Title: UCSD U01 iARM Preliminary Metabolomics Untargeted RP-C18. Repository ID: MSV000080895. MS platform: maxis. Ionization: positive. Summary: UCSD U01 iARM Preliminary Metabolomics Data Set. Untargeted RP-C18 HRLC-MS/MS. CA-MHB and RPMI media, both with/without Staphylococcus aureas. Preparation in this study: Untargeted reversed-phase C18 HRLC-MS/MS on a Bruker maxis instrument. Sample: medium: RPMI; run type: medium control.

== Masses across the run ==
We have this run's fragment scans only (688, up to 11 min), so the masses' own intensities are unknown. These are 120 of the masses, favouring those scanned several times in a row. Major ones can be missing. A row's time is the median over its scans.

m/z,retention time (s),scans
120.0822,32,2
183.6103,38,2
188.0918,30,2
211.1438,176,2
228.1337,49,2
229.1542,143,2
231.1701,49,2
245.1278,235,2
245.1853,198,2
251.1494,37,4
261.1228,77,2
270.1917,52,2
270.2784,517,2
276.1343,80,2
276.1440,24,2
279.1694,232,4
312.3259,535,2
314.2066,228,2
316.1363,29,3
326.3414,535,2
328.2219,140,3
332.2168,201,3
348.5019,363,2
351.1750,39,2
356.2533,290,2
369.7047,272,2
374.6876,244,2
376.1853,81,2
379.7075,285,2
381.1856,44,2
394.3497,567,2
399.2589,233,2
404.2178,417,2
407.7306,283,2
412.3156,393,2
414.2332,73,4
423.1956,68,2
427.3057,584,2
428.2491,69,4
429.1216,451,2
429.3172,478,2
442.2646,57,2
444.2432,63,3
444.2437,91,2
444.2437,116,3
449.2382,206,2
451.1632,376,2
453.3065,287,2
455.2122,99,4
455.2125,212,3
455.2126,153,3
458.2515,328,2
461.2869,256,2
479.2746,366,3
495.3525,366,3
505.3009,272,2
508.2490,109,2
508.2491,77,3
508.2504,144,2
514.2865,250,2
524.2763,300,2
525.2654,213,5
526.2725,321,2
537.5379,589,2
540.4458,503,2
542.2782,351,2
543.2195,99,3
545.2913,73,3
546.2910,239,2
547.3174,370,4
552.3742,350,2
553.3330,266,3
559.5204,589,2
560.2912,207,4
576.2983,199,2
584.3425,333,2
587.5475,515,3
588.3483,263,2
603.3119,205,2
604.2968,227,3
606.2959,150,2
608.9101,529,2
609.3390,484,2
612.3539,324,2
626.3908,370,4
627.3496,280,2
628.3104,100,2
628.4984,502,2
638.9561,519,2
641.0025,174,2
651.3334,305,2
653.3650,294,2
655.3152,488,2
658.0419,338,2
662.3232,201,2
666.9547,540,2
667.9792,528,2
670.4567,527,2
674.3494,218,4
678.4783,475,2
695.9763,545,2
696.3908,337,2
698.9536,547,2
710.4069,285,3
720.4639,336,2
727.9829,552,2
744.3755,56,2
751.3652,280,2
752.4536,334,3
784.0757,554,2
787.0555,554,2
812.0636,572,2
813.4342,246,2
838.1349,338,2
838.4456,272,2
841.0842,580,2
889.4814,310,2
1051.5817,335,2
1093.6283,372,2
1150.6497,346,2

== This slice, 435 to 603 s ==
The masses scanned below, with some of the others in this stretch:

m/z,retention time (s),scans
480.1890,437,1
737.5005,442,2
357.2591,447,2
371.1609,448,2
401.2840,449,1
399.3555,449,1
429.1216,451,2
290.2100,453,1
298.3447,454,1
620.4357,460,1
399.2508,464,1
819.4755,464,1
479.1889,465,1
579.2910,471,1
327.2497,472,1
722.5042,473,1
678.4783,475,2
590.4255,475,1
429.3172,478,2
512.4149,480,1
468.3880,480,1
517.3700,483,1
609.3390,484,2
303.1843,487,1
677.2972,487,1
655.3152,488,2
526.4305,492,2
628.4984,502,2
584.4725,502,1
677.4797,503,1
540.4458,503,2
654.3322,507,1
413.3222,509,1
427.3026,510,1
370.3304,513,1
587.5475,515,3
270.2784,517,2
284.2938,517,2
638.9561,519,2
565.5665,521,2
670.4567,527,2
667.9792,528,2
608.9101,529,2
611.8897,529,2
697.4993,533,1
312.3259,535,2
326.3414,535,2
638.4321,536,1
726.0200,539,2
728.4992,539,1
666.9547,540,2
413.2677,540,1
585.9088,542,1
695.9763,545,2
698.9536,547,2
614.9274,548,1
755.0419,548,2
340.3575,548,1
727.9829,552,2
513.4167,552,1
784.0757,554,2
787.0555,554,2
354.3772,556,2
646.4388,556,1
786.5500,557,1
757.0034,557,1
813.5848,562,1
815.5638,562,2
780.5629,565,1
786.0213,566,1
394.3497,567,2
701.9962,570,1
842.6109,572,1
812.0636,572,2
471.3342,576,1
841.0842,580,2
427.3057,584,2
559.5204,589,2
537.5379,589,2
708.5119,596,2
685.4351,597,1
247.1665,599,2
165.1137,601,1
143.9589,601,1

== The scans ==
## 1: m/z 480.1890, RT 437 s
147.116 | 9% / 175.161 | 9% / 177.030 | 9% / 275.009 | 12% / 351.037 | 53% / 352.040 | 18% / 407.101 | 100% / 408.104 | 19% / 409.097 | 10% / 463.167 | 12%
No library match. No formula scored well. Precursor loses NH3 to 463.167.

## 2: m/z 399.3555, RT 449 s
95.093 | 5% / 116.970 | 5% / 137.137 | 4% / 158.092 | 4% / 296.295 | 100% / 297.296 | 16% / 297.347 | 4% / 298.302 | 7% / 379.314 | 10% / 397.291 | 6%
Ion formula probably C23H47N2O3+. (p = 0.56).
Peak assignments: 296.295: C19H38NO+
Possible structures for C23H46N2O3 [M+H]+ (probability): 0.47 pendecamaine, CCCCCCCCCCCCCCCC(=O)NCCC[N+](C)(C)CC(=O)[O-]; 0.53 something else

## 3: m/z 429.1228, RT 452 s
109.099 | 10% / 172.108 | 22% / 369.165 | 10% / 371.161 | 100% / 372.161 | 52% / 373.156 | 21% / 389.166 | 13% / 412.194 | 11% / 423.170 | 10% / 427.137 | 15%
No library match. No formula scored well.

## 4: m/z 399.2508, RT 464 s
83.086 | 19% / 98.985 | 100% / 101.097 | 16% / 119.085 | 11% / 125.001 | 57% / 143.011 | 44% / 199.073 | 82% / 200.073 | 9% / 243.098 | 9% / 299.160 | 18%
Likely Tri(butoxyethyl)phosphate, CCCCOCCOP(=O)(OCCOCCCC)OCCOCCCC (C18H39O7P, [M+H]+). (p = 0.74). Likely class: Organic phosphoric acids and derivatives.
Peak assignments: 83.086: C6H11+; 98.985: H4O4P+; 101.097: C6H13O+ (*CCOCCCC); 119.085: C9H11+; 125.001: C2H6O4P+; 143.011: C2H8O5P+; 199.073: C6H16O5P+; 243.098: C8H20O6P+; 299.160: C12H28O6P+ (*OP(=O)(OCCOCCCC)OCCOCCCC)
Possible structures for C18H39O7P [M+H]+ (probability): 0.74 Tri(butoxyethyl)phosphate, CCCCOCCOP(=O)(OCCOCCCC)OCCOCCCC; 0.26 something else

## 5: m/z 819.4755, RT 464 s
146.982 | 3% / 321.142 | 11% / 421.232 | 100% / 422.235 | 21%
Elutes with scan 4, and together they fit one molecule, C18H39O7P, as [M+H]+ there and [2M+Na]+ here. That would make the ion C36H78NaO14P2+.

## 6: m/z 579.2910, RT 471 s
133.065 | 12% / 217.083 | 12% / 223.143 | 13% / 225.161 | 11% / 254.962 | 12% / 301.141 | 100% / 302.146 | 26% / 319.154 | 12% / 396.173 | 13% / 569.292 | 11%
Ion formula probably C32H44NaO8+. This ion alone may not settle the call. (p = 0.70).
Peak assignments: 133.065: C9H9O+; 217.083: C11H14NaO3+; 301.141: C16H22NaO4+

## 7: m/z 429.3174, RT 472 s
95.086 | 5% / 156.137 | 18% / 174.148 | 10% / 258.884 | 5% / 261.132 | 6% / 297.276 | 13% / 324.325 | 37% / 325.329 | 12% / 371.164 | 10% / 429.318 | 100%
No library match. No formula scored well. Precursor loses C5H8O4 to 297.276.

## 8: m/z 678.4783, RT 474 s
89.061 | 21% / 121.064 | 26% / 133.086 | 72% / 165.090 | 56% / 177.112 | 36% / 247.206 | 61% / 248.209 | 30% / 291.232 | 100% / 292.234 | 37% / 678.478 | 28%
[M+NH4]+ of C35H64O11; a weak lead is CCCCCCCCCc1ccc(OCCOCCOCCOCCOCCOCCOCCOCCOCCOCCO)cc1 or something close to it. (p = 0.50).
Peak assignments: 89.061: C4H9O2+; 121.064: C8H9O+; 133.086: C6H13O3+; 177.112: C8H17O4+; 247.206: C17H27O+; 291.232: C19H31O2+; 678.478: C35H68NO11+ (precursor)
Possible structures for C35H64O11 [M+NH4]+ (probability): 0.27 CCCCCCCCCc1ccc(OCCOCCOCCOCCOCCOCCOCCOCCOCCOCCO)cc1; 0.16 CCCCCCC(C)(C)c1ccc(OCCOCCOCCOCCOCCOCCOCCOCCOCCOCCO)cc1; 0.04 CC(C)CC(C)CC(C)c1ccc(OCCOCCOCCOCCOCCOCCOCCOCCOCCOCCO)cc1; 0.53 something else

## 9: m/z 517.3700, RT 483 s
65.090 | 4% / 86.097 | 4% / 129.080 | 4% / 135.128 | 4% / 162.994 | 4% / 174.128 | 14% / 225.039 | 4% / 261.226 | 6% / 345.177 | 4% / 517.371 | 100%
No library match. No formula scored well. Small ions: 86.097 C5H12N+.

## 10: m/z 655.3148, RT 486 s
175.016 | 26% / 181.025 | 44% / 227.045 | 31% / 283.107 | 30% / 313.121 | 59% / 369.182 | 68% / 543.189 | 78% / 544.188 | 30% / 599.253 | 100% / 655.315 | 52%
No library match. No formula scored well. Precursor loses C4H8 to 599.253.

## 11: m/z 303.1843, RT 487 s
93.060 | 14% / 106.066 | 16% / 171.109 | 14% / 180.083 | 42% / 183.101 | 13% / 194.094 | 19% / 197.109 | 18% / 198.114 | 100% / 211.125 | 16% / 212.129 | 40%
Ion formula probably C21H23N2+. (p = 0.61). Likely class: Benzene and substituted derivatives.
Peak assignments: 106.066: C7H8N+; 180.083: C13H10N+; 197.109: C13H13N2+; 211.125: C14H15N2+ loss of C7H8

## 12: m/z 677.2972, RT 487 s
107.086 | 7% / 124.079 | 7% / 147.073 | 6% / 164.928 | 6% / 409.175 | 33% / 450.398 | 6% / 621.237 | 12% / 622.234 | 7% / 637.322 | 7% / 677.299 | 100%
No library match. No formula scored well. Precursor loses C4H8 to 621.237.

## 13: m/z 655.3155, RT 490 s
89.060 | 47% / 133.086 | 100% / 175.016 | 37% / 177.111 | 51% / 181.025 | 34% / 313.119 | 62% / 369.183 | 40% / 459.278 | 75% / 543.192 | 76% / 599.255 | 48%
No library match. No formula scored well. Precursor loses C4H8 to 599.255. Small ions: 89.060 C4H9O2+.

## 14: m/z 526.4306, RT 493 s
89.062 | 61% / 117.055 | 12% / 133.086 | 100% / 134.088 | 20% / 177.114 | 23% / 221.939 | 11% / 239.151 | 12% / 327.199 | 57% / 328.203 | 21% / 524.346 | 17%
Ion C27H60NO8+, likely [M+NH4]+ of C27H56O8; structure open. A better scan would help confirm this. (p = 0.92).
Peak assignments: 117.055: C5H9O3+; 239.151: C10H23O6+; 327.199: C14H31O8+
Possible structures for C27H56O8 [M+NH4]+ (probability): 0.17 CCCCCCCCCCCCCOCCOCCOCCOCCOCCOCCOCCO; 0.09 CCCCCCCCCCCC(C)OCCOCCOCCOCCOCCOCCOCCO (in silico); 0.74 something else

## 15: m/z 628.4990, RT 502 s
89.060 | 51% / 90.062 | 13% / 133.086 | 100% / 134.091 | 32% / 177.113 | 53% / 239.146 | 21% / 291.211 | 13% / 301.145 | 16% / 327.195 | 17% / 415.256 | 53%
Ion formula probably C32H70NO10+. A better scan would help confirm this. (p = 0.73).
Peak assignments: 89.060: C4H9O2+; 133.086: C6H13O3+; 177.113: C8H17O4+; 239.146: C17H19O+; 291.211: C22H27+; 415.256: C18H39O10+
Possible structures for C32H66O10 [M+NH4]+ (probability): 0.30 CCCCCCCCCCCCCCOCCOCCOCCOCCOCCOCCOCCOCCOCCO; 0.04 CC(C)(C)OCCCCCCCCCCCCOCCOCCOCCOCCOCCOCCOCCOCCO; 0.66 something else

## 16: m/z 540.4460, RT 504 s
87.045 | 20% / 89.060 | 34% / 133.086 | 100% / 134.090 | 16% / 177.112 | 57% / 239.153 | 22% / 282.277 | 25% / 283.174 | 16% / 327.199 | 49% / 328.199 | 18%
Ion formula probably C28H62NO8+. (p = 0.73).
Peak assignments: 87.045: C4H7O2+; 282.277: C18H36NO+; 283.174: C12H27O7+; 327.199: C14H31O8+; 328.199: C13H30NO8+

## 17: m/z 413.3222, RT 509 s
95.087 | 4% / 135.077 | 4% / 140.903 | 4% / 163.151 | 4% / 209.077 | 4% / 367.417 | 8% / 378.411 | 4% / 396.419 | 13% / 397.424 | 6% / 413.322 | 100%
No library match. No formula scored well. Small ions: 95.087 C7H11+.

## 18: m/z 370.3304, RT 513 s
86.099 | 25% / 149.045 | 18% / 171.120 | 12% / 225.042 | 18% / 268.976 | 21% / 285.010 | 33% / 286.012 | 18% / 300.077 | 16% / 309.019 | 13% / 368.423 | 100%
Ion formula probably C22H44NO3+. A better scan would help confirm this. Some main peaks are unassigned, so the spectrum may be mixed.

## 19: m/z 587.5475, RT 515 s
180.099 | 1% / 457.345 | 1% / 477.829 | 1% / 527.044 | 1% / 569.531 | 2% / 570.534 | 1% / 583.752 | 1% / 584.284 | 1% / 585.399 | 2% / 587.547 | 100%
The ion is C36H72N2NaO2+. This ion alone may not settle the call.

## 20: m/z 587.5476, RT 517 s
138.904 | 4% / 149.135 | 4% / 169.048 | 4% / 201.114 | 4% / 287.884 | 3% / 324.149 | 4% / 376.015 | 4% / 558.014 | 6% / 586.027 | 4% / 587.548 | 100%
The ion is C36H72N2NaO2+. This ion alone may not settle the call.

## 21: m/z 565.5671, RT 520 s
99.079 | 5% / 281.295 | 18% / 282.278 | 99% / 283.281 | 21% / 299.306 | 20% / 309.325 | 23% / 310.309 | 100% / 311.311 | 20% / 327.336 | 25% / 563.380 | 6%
[M+H]+ of C36H72N2O2; probably N-[2-(hexadecanoylamino)ethyl]octadecanamide, CCCCCCCCCCCCCCCCCC(=O)NCCNC(=O)CCCCCCCCCCCCCCC or a near isomer. (p = 0.71).
Peak assignments: 281.295: C18H37N2+; 282.278: C18H36NO+; 299.306: C18H39N2O+; 309.325: C20H41N2+; 310.309: C20H40NO+; 327.336: C20H43N2O+

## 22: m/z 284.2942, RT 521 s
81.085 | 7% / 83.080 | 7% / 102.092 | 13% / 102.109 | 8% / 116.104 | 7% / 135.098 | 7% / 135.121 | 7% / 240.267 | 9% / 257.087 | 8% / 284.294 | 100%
Ion formula probably C18H38NO+. May be an in-source fragment.

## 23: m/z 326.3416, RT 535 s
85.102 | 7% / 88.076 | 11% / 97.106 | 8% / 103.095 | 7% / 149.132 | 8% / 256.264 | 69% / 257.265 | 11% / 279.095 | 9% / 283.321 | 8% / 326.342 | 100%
[M+H]+ of C21H43NO; a weak lead is amylamine-C16:0, CCCCCCCCCCCCCCCC(=O)NCCCCC or something close to it. (p = 0.58).
Peak assignments: 85.102: C6H13+; 88.076: C4H10NO+; 149.132: C11H17+; 256.264: C16H34NO+ loss of C5H10; 326.342: C21H44NO+ (precursor)
Possible structures for C21H43NO [M+H]+ (probability): 0.15 amylamine-C16:0, CCCCCCCCCCCCCCCC(=O)NCCCCC; 0.85 something else

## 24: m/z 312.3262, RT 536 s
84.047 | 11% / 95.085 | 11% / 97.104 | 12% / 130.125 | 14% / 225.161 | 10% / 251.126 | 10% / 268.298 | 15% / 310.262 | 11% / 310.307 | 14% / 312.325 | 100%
Ion formula probably C20H42NO+. A better scan would help confirm this.

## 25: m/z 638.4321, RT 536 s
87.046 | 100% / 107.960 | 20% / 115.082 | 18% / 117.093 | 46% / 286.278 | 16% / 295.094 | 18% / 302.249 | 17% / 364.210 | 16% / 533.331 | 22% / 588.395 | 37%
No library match. No formula scored well. Small ions: 87.046 C4H7O2+.

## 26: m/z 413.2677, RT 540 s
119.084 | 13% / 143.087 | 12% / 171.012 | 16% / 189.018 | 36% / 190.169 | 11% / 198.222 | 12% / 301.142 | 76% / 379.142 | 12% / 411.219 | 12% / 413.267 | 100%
[M+Na]+ of C24H38O4; a weak lead is Dioctyl Phthalate, CCCCCCCCOC(=O)c1ccccc1C(=O)OCCCCCCCC or something close to it.

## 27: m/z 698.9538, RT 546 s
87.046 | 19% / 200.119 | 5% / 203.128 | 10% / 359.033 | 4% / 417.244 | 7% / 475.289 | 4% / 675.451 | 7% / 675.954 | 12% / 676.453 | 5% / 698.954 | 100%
Likely siloxane background ion. A better scan would help confirm this. (p = 0.93)

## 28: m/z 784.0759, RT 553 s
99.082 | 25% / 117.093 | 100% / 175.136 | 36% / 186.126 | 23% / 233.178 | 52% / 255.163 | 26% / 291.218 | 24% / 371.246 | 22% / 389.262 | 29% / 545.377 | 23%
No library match. No formula scored well. Small ions: 117.093 C6H13O2+.

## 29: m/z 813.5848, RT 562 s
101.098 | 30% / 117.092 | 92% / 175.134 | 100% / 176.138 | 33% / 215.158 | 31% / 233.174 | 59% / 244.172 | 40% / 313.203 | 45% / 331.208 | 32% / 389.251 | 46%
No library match. No formula scored well. Small ions: 101.098 C6H13O+.

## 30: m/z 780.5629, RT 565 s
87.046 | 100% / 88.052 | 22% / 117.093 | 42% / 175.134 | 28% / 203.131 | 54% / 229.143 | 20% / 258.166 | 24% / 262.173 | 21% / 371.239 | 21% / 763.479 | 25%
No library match. No formula scored well. Small ions: 117.093 C6H13O2+, 87.046 C4H7O2+.

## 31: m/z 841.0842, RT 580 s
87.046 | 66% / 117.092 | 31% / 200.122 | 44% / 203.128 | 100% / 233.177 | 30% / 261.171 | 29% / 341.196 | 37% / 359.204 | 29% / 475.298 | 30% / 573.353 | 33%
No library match. No formula scored well.

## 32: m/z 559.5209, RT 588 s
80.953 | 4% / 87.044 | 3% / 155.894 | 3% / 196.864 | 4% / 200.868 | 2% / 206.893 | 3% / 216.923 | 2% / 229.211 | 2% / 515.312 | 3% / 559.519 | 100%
The ion is C34H68N2NaO2+. This ion alone may not settle the call.

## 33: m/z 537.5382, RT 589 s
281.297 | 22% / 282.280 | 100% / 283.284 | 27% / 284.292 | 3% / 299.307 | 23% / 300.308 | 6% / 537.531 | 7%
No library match. Formula candidates: C34H69N2O2+, score 0.10.

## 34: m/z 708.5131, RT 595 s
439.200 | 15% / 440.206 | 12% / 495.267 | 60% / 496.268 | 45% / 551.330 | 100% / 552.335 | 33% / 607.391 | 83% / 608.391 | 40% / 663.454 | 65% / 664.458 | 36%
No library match. No formula scored well. Precursor loses C2H7N to 663.454.

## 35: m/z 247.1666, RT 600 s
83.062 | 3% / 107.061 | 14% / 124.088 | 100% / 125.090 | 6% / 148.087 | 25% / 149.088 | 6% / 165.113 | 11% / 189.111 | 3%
Ion formula probably C12H19N6+. (p = 0.74).
Peak assignments: 107.061: C6H7N2+; 124.088: C6H10N3+; 148.087: C8H10N3+ loss of C4H9N3; 165.113: C8H13N4+ loss of C4H6N2

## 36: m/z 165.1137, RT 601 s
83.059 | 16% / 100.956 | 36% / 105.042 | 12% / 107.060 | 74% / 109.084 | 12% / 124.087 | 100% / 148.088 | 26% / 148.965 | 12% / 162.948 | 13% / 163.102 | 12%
Ion formula probably C8H13N4+. (p = 0.80).
Peak assignments: 107.060: C6H7N2+ loss of C2H6N2; 124.087: C6H10N3+ loss of C2H3N; 148.088: C8H10N3+ loss of NH3

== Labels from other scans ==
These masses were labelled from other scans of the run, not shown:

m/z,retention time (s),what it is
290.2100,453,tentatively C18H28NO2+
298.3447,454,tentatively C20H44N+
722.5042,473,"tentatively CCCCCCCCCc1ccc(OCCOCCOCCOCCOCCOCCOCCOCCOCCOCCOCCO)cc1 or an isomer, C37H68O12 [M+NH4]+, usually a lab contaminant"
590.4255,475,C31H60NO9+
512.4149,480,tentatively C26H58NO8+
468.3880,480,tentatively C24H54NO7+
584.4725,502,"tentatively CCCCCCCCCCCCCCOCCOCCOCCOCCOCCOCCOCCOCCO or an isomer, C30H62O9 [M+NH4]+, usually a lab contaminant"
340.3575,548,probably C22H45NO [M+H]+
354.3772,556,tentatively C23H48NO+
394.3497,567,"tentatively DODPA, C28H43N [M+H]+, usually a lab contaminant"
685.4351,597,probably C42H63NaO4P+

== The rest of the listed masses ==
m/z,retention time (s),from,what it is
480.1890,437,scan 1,unassigned
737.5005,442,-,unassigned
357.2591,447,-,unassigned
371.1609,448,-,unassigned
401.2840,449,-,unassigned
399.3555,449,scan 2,tentatively C23H47N2O3+
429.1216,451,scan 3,unassigned
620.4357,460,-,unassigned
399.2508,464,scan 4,"likely Tri(butoxyethyl)phosphate, C18H39O7P [M+H]+, usually a lab contaminant"
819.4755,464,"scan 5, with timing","probably [2M+Na]+ of the molecule that gives 399.2508 (likely Tri(butoxyethyl)phosphate), usually a lab contaminant"
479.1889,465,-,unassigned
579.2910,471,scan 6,tentatively C32H44NaO8+
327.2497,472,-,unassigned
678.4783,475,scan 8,"tentatively CCCCCCCCCc1ccc(OCCOCCOCCOCCOCCOCCOCCOCCOCCOCCO)cc1 or an isomer, C35H64O11 [M+NH4]+, usually a lab contaminant"
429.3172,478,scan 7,unassigned
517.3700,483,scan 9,unassigned
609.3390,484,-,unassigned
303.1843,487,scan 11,tentatively C21H23N2+
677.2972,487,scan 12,unassigned
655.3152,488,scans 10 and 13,unassigned
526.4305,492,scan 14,probably C27H56O8 [M+NH4]+
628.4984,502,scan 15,tentatively C32H70NO10+
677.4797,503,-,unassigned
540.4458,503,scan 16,tentatively C28H62NO8+
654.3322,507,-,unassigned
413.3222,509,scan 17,unassigned
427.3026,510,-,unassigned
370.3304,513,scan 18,tentatively C22H44NO3+ (the spectrum may be mixed)
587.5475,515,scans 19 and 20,probably C36H72N2NaO2+
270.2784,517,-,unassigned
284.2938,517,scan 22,tentatively C18H38NO+
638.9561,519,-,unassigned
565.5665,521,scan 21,"likely N-[2-(hexadecanoylamino)ethyl]octadecanamide or an isomer, C36H72N2O2 [M+H]+, usually a lab contaminant"
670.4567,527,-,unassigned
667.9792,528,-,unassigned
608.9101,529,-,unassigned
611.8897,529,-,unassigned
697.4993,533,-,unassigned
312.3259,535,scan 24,tentatively C20H42NO+
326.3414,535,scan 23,"tentatively amylamine-C16:0 or an isomer, C21H43NO [M+H]+, usually a lab contaminant"
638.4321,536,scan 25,unassigned
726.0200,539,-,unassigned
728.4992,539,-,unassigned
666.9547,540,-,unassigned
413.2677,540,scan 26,"tentatively Dioctyl Phthalate or an isomer, C24H38O4 [M+Na]+, usually a lab contaminant"
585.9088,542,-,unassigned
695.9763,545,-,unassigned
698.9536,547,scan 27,probably a siloxane background ion
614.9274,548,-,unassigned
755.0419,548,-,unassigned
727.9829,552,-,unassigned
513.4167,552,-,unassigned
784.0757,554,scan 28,unassigned
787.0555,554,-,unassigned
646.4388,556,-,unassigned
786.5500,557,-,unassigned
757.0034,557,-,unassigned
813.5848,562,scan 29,unassigned
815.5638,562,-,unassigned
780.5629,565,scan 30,unassigned
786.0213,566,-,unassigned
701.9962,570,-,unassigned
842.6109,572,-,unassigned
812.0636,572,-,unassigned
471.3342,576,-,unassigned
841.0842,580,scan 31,unassigned
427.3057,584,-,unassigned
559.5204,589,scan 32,probably C34H68N2NaO2+
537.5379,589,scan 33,unassigned
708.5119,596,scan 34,unassigned
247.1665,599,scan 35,tentatively C12H19N6+
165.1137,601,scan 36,tentatively C8H13N4+
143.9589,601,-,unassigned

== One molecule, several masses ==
- At 464 s, 2 masses probably come from one molecule, likely Tri(butoxyethyl)phosphate (C18H39O7P), usually a lab contaminant: 399.2508 [M+H]+ and 819.4755 [2M+Na]+.